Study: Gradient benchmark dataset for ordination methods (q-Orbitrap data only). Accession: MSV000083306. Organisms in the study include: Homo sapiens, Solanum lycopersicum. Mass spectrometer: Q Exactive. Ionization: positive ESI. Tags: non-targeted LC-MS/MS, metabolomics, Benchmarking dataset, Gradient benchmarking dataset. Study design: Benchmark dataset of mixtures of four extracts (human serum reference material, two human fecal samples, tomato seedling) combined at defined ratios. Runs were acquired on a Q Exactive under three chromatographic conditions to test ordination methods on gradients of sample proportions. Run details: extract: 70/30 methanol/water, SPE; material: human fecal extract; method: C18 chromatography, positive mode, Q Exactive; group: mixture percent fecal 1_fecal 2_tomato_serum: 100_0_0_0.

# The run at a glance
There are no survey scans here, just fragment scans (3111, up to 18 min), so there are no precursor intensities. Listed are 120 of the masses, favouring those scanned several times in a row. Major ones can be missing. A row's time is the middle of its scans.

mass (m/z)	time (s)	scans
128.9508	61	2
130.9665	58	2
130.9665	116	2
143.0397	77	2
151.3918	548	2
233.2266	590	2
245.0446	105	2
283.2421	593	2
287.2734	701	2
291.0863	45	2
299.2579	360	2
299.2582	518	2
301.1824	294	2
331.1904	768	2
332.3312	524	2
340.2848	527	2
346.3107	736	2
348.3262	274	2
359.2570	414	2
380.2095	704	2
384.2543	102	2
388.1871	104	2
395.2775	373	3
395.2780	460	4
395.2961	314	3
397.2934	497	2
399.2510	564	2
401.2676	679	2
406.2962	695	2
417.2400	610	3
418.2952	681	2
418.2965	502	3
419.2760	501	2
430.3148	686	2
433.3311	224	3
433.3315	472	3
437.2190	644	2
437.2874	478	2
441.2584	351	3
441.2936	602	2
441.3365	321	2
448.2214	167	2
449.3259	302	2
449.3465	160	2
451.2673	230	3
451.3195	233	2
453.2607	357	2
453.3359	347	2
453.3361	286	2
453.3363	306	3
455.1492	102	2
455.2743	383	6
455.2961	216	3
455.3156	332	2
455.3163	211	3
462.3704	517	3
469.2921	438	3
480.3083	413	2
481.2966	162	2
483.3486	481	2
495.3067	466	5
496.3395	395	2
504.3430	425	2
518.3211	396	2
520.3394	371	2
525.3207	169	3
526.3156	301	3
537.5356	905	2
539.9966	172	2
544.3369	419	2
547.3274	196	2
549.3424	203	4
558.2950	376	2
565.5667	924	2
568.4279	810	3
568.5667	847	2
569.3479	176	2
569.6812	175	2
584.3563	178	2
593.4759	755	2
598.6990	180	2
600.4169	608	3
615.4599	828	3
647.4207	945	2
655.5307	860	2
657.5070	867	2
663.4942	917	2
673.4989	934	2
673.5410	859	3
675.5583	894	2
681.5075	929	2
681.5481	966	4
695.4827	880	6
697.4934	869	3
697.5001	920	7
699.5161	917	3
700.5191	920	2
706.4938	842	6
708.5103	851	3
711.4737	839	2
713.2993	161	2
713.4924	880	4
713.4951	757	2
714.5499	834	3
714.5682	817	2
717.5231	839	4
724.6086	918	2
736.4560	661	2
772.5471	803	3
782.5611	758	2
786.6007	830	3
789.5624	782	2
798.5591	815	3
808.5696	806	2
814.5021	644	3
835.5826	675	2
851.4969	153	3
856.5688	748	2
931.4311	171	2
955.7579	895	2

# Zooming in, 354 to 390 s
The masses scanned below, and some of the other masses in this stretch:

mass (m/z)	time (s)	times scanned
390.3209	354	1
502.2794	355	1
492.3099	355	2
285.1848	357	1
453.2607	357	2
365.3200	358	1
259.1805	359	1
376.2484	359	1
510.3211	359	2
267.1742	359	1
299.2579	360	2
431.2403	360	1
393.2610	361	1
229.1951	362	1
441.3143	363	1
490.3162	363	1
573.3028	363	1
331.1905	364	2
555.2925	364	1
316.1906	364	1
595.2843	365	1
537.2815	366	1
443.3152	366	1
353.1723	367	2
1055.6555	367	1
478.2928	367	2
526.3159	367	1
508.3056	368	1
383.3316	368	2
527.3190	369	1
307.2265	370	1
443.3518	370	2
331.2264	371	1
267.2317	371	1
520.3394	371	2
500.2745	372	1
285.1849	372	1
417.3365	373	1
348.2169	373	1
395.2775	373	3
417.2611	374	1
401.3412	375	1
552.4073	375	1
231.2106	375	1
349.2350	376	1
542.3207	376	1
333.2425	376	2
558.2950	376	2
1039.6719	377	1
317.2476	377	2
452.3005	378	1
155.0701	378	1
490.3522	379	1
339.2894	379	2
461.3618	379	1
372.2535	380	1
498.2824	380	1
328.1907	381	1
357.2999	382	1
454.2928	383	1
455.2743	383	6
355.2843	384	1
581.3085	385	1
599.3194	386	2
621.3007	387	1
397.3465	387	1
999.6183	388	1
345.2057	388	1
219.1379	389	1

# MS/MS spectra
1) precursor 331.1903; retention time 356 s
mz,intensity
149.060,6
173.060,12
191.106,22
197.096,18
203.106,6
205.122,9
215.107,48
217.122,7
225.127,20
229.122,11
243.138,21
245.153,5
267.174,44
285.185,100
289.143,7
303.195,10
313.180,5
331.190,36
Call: carnosol, C20H26O4, [M+H]+, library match (level 2). SMILES C1(=O)OC2CC3C(C)(C)CCCC13c1c2cc(C(C)C)c(O)c1O.
Annotated peaks:
  149.060: C9H9O2+
  173.060: C11H9O2+
  191.106: C12H15O2+
  197.096: C14H13O+
  203.106: C13H15O2+
  205.122: C13H17O2+
  215.107: C14H15O2+
  217.122: C14H17O2+
  225.127: C16H17O+
  229.122: C15H17O2+
  243.138: C16H19O2+ (loss of C4H8O2)
  245.153: C16H21O2+ (loss of C4H6O2)
  267.174: C19H23O+ (loss of CH2O2 + H2O)
  285.185: C19H25O2+ (loss of CH2O2)
  289.143: C17H21O4+ (loss of C3H6)
  303.195: C19H27O3+ (loss of CO)
  313.180: C20H25O3+ (loss of H2O)
  331.190: precursor

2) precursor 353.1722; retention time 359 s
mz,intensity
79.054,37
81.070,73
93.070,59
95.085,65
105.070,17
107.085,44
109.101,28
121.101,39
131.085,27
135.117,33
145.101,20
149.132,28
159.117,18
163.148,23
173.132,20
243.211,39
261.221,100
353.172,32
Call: Comes out with scan 1, and together they fit one molecule, C20H26O4, as [M+H]+ there and [M+Na]+ here. The ion is then C20H26NaO4+.
Ranked candidates for C20H26O4 [M+Na]+:
  Carnosol, CC(C)c1cc2c(c(O)c1O)C13CCCC(C)(C)C1CC2OC3=O (10%)
  other (90%)
Annotated peaks:
  79.054: C6H7+
  81.070: C6H9+
  93.070: C7H9+
  95.085: C7H11+
  105.070: C8H9+
  107.085: C8H11+
  109.101: C8H13+
  131.085: C10H11+
  145.101: C11H13+
  149.132: C11H17+
  159.117: C12H15+
  163.148: C12H19+
  173.132: C13H17+
  353.172: precursor

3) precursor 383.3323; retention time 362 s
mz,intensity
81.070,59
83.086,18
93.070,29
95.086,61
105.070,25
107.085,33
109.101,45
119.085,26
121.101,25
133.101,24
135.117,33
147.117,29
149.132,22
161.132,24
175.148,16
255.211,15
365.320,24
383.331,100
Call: Best ion formula, uncertain: C27H43O+. A better scan would help confirm this. (p = 0.50).
Annotated peaks:
  81.070: C6H9+
  83.086: C6H11+
  93.070: C7H9+
  95.086: C7H11+
  105.070: C8H9+
  107.085: C8H11+
  109.101: C8H13+
  119.085: C9H11+
  147.117: C11H15+
  149.132: C11H17+
  161.132: C12H17+
  175.148: C13H19+
  255.211: C19H27+
  365.320: C27H41+ (loss of H2O)
  383.331: precursor

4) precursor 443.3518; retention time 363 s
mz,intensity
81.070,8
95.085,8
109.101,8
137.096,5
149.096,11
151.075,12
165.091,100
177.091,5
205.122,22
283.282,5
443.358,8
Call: Ion formula C29H47O3+; adduct and structure open. (p = 1.00).
Annotated peaks:
  81.070: C6H9+
  95.085: C7H11+
  109.101: C8H13+
  137.096: C9H13O+
  149.096: C10H13O+
  151.075: C9H11O2+
  165.091: C10H13O2+
  177.091: C11H13O2+
  205.122: C13H17O2+

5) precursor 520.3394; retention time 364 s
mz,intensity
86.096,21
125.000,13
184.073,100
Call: Level 3: LPC 18:2 | C26H50NO7P | [M+H]+.
Annotated peaks:
  86.096: C5H12N+
  125.000: C2H6O4P+
  184.073: C5H15NO4P+

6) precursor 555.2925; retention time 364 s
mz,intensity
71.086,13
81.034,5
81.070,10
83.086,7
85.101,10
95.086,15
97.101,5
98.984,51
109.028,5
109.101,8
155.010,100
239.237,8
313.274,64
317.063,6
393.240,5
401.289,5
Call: [M+H-H2O]+ of LPI 16:0, C25H49O12P. (p = 0.91).
Annotated peaks:
  71.086: C5H11+
  81.034: C5H5O+
  81.070: C6H9+
  83.086: C6H11+
  85.101: C6H13+
  95.086: C7H11+
  97.101: C7H13+
  98.984: H4O4P+
  109.028: C6H5O2+
  109.101: C8H13+
  155.010: C3H8O5P+
  239.237: C16H31O+
  313.274: C19H37O3+
  317.063: C9H18O10P+
  393.240: C19H38O6P+
  401.289: C22H41O6+

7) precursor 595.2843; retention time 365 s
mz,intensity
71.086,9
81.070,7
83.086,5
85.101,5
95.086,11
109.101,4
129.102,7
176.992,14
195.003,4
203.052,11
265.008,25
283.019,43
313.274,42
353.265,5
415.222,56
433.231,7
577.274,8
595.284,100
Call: Mass differences fit H2O to 577.274, C6H10O5 to 433.231, C6H12O6 to 415.222. Fragments with one fitting formula: 129.102 C6H13N2O+, 109.101 C8H13+, 95.086 C7H11+, 85.101 C6H13+, 83.086 C6H11+, 81.070 C6H9+, 71.086 C5H11+.

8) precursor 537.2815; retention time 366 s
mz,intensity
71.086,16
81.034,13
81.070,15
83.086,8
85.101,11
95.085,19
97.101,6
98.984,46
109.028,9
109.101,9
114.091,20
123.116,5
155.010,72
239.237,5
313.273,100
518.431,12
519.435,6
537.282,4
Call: Elutes with scan 6, and together they fit one molecule, C25H49O12P, as [M+H-H2O]+ there and [M+H-2H2O]+ here. Without that clue: Fragments with one fitting formula: 114.091 C6H12NO+, 109.101 C8H13+, 109.028 C6H5O2+, 97.101 C7H13+, 95.085 C7H11+, 85.101 C6H13+, 83.086 C6H11+, 81.070 C6H9+, 81.034 C5H5O+, 71.086 C5H11+.

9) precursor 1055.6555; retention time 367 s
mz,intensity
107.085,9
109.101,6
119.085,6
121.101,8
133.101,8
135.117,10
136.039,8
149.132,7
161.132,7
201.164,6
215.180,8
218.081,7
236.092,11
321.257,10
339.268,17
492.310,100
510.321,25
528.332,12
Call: Best ion formula, uncertain: C62H91N2O12+. (p = 0.86).
Ranked candidates for C31H45NO6 [2M+H]+:
  CC(CCC(=O)Nc1ccc(O)c(C(=O)O)c1)C1CCC2C3CCC4CC(O)CCC4(C)C3CC(O)C12C (in silico) (12%)
  CC(CCC(=O)Nc1ccc(O)c(C(=O)O)c1)C1CCC2C3C(O)CC4CC(O)CCC4(C)C3CCC12C (6%)
  CC(CCC(=O)c1ccc(O)c(C(=O)O)c1N)C1CCC2C3C(O)CC4CC(O)CCC4(C)C3CCC12C (4%)
  other (78%)
Annotated peaks:
  107.085: C8H11+
  109.101: C8H13+
  119.085: C9H11+
  136.039: C7H6NO2+
  149.132: C11H17+
  161.132: C12H17+
  201.164: C15H21+
  215.180: C16H23+
  218.081: C12H12NO3+
  236.092: C12H14NO4+
  321.257: C24H33+
  339.268: C24H35O+
  492.310: C31H42NO4+
  510.321: C31H44NO5+

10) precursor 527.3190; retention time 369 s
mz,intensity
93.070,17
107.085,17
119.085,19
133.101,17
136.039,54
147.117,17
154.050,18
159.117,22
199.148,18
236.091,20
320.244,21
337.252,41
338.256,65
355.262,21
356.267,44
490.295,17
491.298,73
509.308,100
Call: Likely formula C31H45NO7 ([M+H-H2O]+, ion C31H44NO6+). The selected precursor is its M+1 isotope peak. (p = 0.71)

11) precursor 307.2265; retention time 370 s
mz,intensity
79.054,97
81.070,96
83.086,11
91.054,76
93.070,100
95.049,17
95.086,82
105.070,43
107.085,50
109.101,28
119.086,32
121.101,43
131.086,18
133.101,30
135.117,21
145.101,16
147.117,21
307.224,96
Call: C19H30O3, seen as [M+H]+. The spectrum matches Oxandrolone, C12(C)CCC3C(CCC4CC(=O)OCC43C)C1CCC2(C)O (MSI level 2).
Annotated peaks:
  79.054: C6H7+
  81.070: C6H9+
  91.054: C7H7+
  93.070: C7H9+
  95.049: C6H7O+
  95.086: C7H11+
  105.070: C8H9+
  107.085: C8H11+
  109.101: C8H13+
  119.086: C9H11+
  131.086: C10H11+
  145.101: C11H13+
  147.117: C11H15+
  307.224: precursor

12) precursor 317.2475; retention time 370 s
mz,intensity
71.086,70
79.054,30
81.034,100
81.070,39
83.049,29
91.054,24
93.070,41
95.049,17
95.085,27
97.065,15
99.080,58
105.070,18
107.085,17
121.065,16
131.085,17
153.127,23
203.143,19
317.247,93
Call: Ion formula C21H33O2+; adduct and structure open. (p = 0.99).
Annotated peaks:
  71.086: C5H11+
  79.054: C6H7+
  81.034: C5H5O+
  81.070: C6H9+
  83.049: C5H7O+
  91.054: C7H7+
  93.070: C7H9+
  95.049: C6H7O+
  95.085: C7H11+
  97.065: C6H9O+
  99.080: C6H11O+
  105.070: C8H9+
  107.085: C8H11+
  121.065: C8H9O+
  131.085: C10H11+
  153.127: C10H17O+
  203.143: C14H19O+
  317.247: precursor

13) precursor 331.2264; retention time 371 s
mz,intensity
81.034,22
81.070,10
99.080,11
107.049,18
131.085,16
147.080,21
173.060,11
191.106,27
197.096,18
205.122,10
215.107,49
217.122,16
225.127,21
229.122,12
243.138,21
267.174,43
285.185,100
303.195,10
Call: Formula candidates: C21H31O3+, score 0.83. If C21H31O3+: assigned product ions: 303.195 C19H27O3+, 285.185 C19H25O2+, 267.174 C19H23O+, 243.138 C16H19O2+, 229.122 C15H17O2+, 217.122 C14H17O2+, 215.107 C14H15O2+, 205.122 C13H17O2+, 191.106 C12H15O2+, 173.060 C11H9O2+, 147.080 C10H11O+, 131.085 C10H11+, 107.049 C7H7O+, 99.080 C6H11O+, 81.070 C6H9+, 81.034 C5H5O+. Mass differences fit C2H6O to 285.185.

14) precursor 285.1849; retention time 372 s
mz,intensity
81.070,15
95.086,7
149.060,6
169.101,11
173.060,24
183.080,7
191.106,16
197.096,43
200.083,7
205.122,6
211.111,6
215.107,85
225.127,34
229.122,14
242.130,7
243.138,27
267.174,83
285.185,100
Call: Ion formula C19H25O2+; adduct and structure open. Possibly formed in the source. (p = 0.99).
Annotated peaks:
  81.070: C6H9+
  95.086: C7H11+
  149.060: C9H9O2+
  169.101: C13H13+
  173.060: C11H9O2+
  183.080: C13H11O+
  191.106: C12H15O2+ (loss of C7H10)
  197.096: C14H13O+ (loss of C5H12O)
  205.122: C13H17O2+ (loss of C6H8)
  211.111: C15H15O+ (loss of C4H10O)
  215.107: C14H15O2+ (loss of C5H10)
  225.127: C16H17O+ (loss of C3H8O)
  229.122: C15H17O2+ (loss of C4H8)
  243.138: C16H19O2+ (loss of C3H6)
  267.174: C19H23O+ (loss of H2O)
  285.185: precursor

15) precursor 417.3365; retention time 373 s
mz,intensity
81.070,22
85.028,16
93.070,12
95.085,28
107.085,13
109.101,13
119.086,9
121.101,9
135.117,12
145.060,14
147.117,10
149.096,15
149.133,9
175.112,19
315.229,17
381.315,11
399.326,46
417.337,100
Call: Likely formula C27H44O3 ([M+H]+, ion C27H45O3+). (p = 0.75). Likely class: Steroids and steroid derivatives.
Ranked candidates for C27H44O3 [M+H]+:
  3beta,26-dihydroxycholest-5-en-7-one, CC(CO)CCCC(C)C1CCC2C3C(=O)C=C4CC(O)CCC4(C)C3CCC12C (14%)
  7-keto-25-hydroxycholesterol, CC(CCCC(C)(C)O)C1CCC2C3C(=O)C=C4CC(O)CCC4(C)C3CCC12C (4%)
  CC(CCC(C)(C)O)C1CCC2C3C(=O)C=C4CC(C)(O)CCC4(C)C3CCC12C (3%)
  other (79%)
Annotated peaks:
  81.070: C6H9+
  85.028: C4H5O2+
  93.070: C7H9+
  95.085: C7H11+
  107.085: C8H11+
  109.101: C8H13+
  119.086: C9H11+
  147.117: C11H15+
  149.096: C10H13O+
  149.133: C11H17+
  175.112: C12H15O+
  381.315: C27H41O+ (loss of 2 H2O)
  399.326: C27H43O2+ (loss of H2O)
  417.337: precursor

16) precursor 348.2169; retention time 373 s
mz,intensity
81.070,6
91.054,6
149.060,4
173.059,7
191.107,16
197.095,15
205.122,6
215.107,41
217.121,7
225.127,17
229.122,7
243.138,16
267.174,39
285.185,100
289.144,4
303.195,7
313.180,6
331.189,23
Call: [M+NH4]+ of C20H26O4; probably Carnosol, CC(C)c1cc2c(c(O)c1O)C13CCCC(C)(C)C1CC2OC3=O or a near isomer. (p = 0.81).
Ranked candidates for C20H26O4 [M+NH4]+:
  Carnosol, CC(C)c1cc2c(c(O)c1O)C13CCCC(C)(C)C1CC2OC3=O (50%)
  CC(C)c1cc(O)c2c(c1O)C1CC3C(C)(C)CCCC23C(=O)O1 (12%)
  CC(C)c1c(O)cc2c(c1O)C1CC3C(C)(C)CCCC23C(=O)O1 (5%)
  other (33%)
Annotated peaks:
  81.070: C6H9+
  91.054: C7H7+
  149.060: C9H9O2+
  173.059: C11H9O2+
  191.107: C12H15O2+
  205.122: C13H17O2+
  215.107: C14H15O2+
  217.121: C14H17O2+
  229.122: C15H17O2+
  243.138: C16H19O2+
  267.174: C19H23O+
  285.185: C19H25O2+ (loss of CH5NO2)
  289.144: C17H21O4+ (loss of C3H9N)
  303.195: C19H27O3+ (loss of CH3NO)
  313.180: C20H25O3+ (loss of H2O + NH3)

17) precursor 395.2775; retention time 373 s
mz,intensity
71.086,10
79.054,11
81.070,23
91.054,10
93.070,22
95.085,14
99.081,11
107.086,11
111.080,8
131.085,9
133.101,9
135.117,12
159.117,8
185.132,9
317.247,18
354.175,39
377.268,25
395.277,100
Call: Best ion formula, uncertain: C23H39O5+. A better scan would help confirm this. (p = 0.65).
Annotated peaks:
  71.086: C5H11+
  79.054: C6H7+
  81.070: C6H9+
  91.054: C7H7+
  93.070: C7H9+
  95.085: C7H11+
  99.081: C6H11O+
  107.086: C8H11+
  111.080: C7H11O+
  131.085: C10H11+
  159.117: C12H15+
  185.132: C14H17+
  317.247: C21H33O2+ (loss of C2H6O3)
  377.268: C23H37O4+ (loss of H2O)
  395.277: precursor

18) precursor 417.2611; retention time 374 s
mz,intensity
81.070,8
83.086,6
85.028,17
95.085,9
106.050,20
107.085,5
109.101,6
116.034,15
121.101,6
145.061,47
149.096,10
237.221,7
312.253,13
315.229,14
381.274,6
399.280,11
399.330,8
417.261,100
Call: Best ion formula, uncertain: C23H38NaO5+. This ion alone may not settle the call.

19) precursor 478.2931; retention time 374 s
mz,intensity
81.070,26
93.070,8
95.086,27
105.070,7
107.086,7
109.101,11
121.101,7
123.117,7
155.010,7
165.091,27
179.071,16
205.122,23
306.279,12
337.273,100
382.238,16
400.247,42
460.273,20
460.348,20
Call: [M+H]+ of LPE 18:2, C23H44NO7P (rule-based lipid annotation).
Annotated peaks:
  81.070: C6H9+
  93.070: C7H9+
  95.086: C7H11+
  105.070: C8H9+
  107.086: C8H11+
  109.101: C8H13+
  155.010: C3H8O5P+
  165.091: C10H13O2+
  179.071: C10H11O3+
  205.122: C13H17O2+
  306.279: C20H36NO+
  337.273: C21H37O3+

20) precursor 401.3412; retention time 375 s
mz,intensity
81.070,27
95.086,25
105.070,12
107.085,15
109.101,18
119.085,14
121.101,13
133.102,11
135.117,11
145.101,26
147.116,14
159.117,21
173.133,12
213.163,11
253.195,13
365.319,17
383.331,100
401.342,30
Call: Ion formula C27H45O2+; adduct and structure open. (p = 1.00).
Annotated peaks:
  81.070: C6H9+
  95.086: C7H11+
  105.070: C8H9+
  107.085: C8H11+
  109.101: C8H13+
  119.085: C9H11+
  145.101: C11H13+
  147.116: C11H15+
  159.117: C12H15+
  173.133: C13H17+
  213.163: C16H21+
  365.319: C27H41+ (loss of 2 H2O)
  383.331: C27H43O+ (loss of H2O)
  401.342: precursor

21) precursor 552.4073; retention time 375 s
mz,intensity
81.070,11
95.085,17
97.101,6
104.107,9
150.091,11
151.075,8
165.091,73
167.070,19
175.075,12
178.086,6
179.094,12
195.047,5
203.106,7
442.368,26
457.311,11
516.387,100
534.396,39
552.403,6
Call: Formula candidates: C32H58NO4S+, score 0.33. Mass differences fit H2O to 534.396, 2 H2O to 516.387. Fragments with one fitting formula: 151.075 C9H11O2+, 150.091 C9H12NO+, 104.107 C5H14NO+, 97.101 C7H13+, 95.085 C7H11+, 81.070 C6H9+.

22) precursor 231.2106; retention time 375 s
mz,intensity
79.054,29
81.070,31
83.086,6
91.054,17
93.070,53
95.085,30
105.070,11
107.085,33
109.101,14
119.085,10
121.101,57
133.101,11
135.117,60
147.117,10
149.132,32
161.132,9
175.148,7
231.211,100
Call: Ion formula C17H27+; adduct and structure open. (p = 1.00).
Ranked candidates for C17H28O [M+H-H2O]+:
  OC1(C2CCC3CCCCC3C2)C2CCCCC21 (7%)
  8-(cyclohepten-1-yl)spiro[4.5]decan-8-ol, OC1(C2=CCCCCC2)CCC2(CCCC2)CC1 (5%)
  di(cycloocten-1-yl)methanol, OC(C1=CCCCCCC1)C1=CCCCCCC1 (4%)
  other (84%)
Annotated peaks:
  79.054: C6H7+
  81.070: C6H9+
  83.086: C6H11+
  91.054: C7H7+
  93.070: C7H9+
  95.085: C7H11+
  105.070: C8H9+
  107.085: C8H11+
  109.101: C8H13+
  119.085: C9H11+
  147.117: C11H15+ (loss of C6H12)
  149.132: C11H17+ (loss of C6H10)
  161.132: C12H17+ (loss of C5H10)
  175.148: C13H19+ (loss of C4H8)
  231.211: precursor

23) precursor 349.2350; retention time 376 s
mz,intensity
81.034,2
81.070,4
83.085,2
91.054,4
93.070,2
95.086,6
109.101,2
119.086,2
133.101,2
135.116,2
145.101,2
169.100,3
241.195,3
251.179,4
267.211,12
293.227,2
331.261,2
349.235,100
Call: Best ion formula, uncertain: C19H34NaO4+. This ion alone may not settle the call. (p = 0.68).
Annotated peaks:
  81.034: C5H5O+
  81.070: C6H9+
  83.085: C6H11+
  91.054: C7H7+
  93.070: C7H9+
  95.086: C7H11+
  109.101: C8H13+
  119.086: C9H11+
  145.101: C11H13+
  169.100: C13H13+
  241.195: C18H25+
  349.235: precursor

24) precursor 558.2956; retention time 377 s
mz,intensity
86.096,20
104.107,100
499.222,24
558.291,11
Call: A weak lead: LPC 18:2, C26H50NO7P, [M+K]+. (p = 0.58).
Annotated peaks:
  86.096: C5H12N+
  104.107: C5H14NO+
  499.222: C23H41KO7P+ (loss of C3H9N)
  558.291: precursor

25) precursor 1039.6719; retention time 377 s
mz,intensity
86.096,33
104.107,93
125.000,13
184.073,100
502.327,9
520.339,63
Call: Elutes with scan 24, and together they fit one molecule, C26H50NO7P, as [M+K]+ there and [2M+H]+ here. That would make the ion C52H101N2O14P2+.
Annotated peaks:
  86.096: C5H12N+
  104.107: C5H14NO+
  125.000: C2H6O4P+
  184.073: C5H15NO4P+

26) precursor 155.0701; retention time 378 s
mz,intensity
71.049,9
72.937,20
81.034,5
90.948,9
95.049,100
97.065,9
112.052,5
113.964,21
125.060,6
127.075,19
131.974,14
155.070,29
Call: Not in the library, but it fragments like 3,4-Dimethoxy-5-hydroxybenzaldehyde (COc1cc(C=O)cc(O)c1OC) offset by -27.9949 = -CO. Formula C8H10O3, [M+H]+. Treat the relationship as a lead only.
Annotated peaks:
  95.049: C6H7O+ (loss of C2H4O2)
  127.075: C7H11O2+ (loss of CO)
  155.070: precursor

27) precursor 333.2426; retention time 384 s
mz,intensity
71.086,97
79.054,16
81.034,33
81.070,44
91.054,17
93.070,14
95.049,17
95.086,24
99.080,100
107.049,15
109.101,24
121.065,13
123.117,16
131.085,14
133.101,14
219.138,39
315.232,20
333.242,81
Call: Ion formula C21H33O3+; adduct and structure open. (p = 0.98).
Annotated peaks:
  71.086: C5H11+
  79.054: C6H7+
  81.034: C5H5O+
  81.070: C6H9+
  91.054: C7H7+
  93.070: C7H9+
  95.049: C6H7O+
  95.086: C7H11+
  99.080: C6H11O+
  107.049: C7H7O+
  109.101: C8H13+
  121.065: C8H9O+
  131.085: C10H11+
  219.138: C14H19O2+
  315.232: C21H31O2+ (loss of H2O)
  333.242: precursor

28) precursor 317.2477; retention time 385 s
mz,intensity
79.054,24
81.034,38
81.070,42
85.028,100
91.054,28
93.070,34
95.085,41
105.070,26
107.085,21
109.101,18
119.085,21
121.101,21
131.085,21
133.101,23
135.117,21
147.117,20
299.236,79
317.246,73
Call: Ion formula C21H33O2+; adduct and structure open. Possibly formed in the source. (p = 1.00).
Annotated peaks:
  79.054: C6H7+
  81.034: C5H5O+
  81.070: C6H9+
  85.028: C4H5O2+
  91.054: C7H7+
  93.070: C7H9+
  95.085: C7H11+
  105.070: C8H9+
  107.085: C8H11+
  109.101: C8H13+
  119.085: C9H11+
  131.085: C10H11+
  147.117: C11H15+
  299.236: C21H31O+ (loss of H2O)
  317.246: precursor

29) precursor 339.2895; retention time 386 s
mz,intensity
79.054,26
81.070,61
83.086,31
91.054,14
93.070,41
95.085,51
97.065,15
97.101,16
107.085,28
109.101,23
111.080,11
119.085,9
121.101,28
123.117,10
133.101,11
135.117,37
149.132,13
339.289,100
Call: Ion formula C21H39O3+; adduct and structure open. (p = 1.00).
Annotated peaks:
  79.054: C6H7+
  81.070: C6H9+
  83.086: C6H11+
  91.054: C7H7+
  93.070: C7H9+
  95.085: C7H11+
  97.065: C6H9O+
  97.101: C7H13+
  107.085: C8H11+
  109.101: C8H13+
  111.080: C7H11O+
  119.085: C9H11+
  149.132: C11H17+
  339.289: precursor

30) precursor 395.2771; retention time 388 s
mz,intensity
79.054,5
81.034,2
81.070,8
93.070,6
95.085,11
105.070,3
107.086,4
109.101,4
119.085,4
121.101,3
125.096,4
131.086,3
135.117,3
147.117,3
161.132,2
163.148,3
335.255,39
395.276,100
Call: Formula candidates: C21H40NaO5+, score 0.13. Mass differences fit C2H4O2 to 335.255. Fragments with one fitting formula: 163.148 C12H19+, 161.132 C12H17+, 147.117 C11H15+, 131.086 C10H11+, 125.096 C8H13O+, 119.085 C9H11+, 109.101 C8H13+, 107.086 C8H11+, 105.070 C8H9+, 95.085 C7H11+, 93.070 C7H9+, 81.070 C6H9+, 81.034 C5H5O+, 79.054 C6H7+.

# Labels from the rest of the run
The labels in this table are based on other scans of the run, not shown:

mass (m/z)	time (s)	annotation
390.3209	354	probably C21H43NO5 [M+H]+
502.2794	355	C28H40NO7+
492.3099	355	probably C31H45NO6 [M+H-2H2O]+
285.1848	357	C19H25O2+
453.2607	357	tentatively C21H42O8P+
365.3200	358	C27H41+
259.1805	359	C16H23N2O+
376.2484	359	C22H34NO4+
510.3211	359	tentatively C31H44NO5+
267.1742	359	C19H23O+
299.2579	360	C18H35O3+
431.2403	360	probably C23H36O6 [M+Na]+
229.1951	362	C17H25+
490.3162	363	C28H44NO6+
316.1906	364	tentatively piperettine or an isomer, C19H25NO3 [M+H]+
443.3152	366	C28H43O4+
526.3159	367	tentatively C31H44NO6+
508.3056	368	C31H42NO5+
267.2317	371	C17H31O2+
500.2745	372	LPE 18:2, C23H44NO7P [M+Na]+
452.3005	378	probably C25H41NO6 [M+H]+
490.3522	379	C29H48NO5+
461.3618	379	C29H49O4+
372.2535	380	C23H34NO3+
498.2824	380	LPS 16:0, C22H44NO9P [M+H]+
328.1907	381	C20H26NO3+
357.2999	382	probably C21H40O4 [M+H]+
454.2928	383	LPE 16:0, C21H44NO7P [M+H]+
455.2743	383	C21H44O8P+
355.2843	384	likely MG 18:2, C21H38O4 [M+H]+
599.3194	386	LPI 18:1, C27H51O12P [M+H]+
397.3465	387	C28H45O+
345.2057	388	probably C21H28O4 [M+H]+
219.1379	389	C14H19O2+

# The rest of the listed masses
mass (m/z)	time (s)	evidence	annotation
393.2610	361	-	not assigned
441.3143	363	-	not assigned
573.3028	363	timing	probably [M+H]+ of the molecule that gives 555.2925 (LPI 16:0)
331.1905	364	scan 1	putatively carnosol, C20H26O4 [M+H]+
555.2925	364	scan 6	LPI 16:0, C25H49O12P [M+H-H2O]+
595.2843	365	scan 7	not assigned
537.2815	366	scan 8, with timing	probably [M+H-2H2O]+ of the molecule that gives 555.2925 (LPI 16:0)
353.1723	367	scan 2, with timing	probably [M+Na]+ of the molecule that gives 331.1905 (putatively carnosol)
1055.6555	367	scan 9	tentatively C62H91N2O12+
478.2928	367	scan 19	LPE 18:2, C23H44NO7P [M+H]+
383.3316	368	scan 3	tentatively C27H43O+
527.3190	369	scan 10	perhaps an isotope peak of C31H44NO6+
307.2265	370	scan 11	putatively Oxandrolone, C19H30O3 [M+H]+
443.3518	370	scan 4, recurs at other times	C29H47O3+ (perhaps background, or a peak's tail)
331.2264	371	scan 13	not assigned
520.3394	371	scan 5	LPC 18:2, C26H50NO7P [M+H]+
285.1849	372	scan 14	C19H25O2+
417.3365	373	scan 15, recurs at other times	probably C27H44O3 [M+H]+ (perhaps background, or a peak's tail)
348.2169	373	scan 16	likely Carnosol or an isomer, C20H26O4 [M+NH4]+
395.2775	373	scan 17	tentatively C23H39O5+
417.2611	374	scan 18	tentatively C23H38NaO5+
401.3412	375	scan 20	C27H45O2+
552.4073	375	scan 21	not assigned
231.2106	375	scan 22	C17H27+
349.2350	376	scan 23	tentatively C19H34NaO4+
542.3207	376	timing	probably [M+Na]+ of the molecule that gives 520.3394 (LPC 18:2)
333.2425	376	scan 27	C21H33O3+
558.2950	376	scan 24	tentatively LPC 18:2, C26H50NO7P [M+K]+
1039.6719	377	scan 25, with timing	probably [2M+H]+ of the molecule that gives 558.2950 (tentatively LPC 18:2)
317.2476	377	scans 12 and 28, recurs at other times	C21H33O2+ (perhaps background, or a peak's tail)
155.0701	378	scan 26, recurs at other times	probably C8H10O3 [M+H]+ (perhaps background, or a peak's tail)
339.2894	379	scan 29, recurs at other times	C21H39O3+ (perhaps background, or a peak's tail)
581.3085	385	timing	probably [M+H-H2O]+ of the molecule that gives 599.3194 (LPI 18:1)
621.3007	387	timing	probably [M+Na]+ of the molecule that gives 599.3194 (LPI 18:1)
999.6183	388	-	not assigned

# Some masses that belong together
- At 364 s, 2 masses probably come from one molecule, putatively carnosol (C20H26O4): 331.1905 [M+H]+ and 353.1723 [M+Na]+.
- At 364 s, 3 masses probably come from one molecule, LPI 16:0 (C25H49O12P): 555.2925 [M+H-H2O]+, 573.3028 [M+H]+ and 537.2815 [M+H-2H2O]+.
- At 371 s, 2 masses probably come from one molecule, LPC 18:2 (C26H50NO7P): 520.3394 [M+H]+ and 542.3207 [M+Na]+.
- At 376 s, 2 masses probably come from one molecule, tentatively LPC 18:2 (C26H50NO7P): 558.2950 [M+K]+ and 1039.6719 [2M+H]+.
- At 386 s, 3 masses probably come from one molecule, LPI 18:1 (C27H51O12P): 599.3194 [M+H]+, 621.3007 [M+Na]+ and 581.3085 [M+H-H2O]+.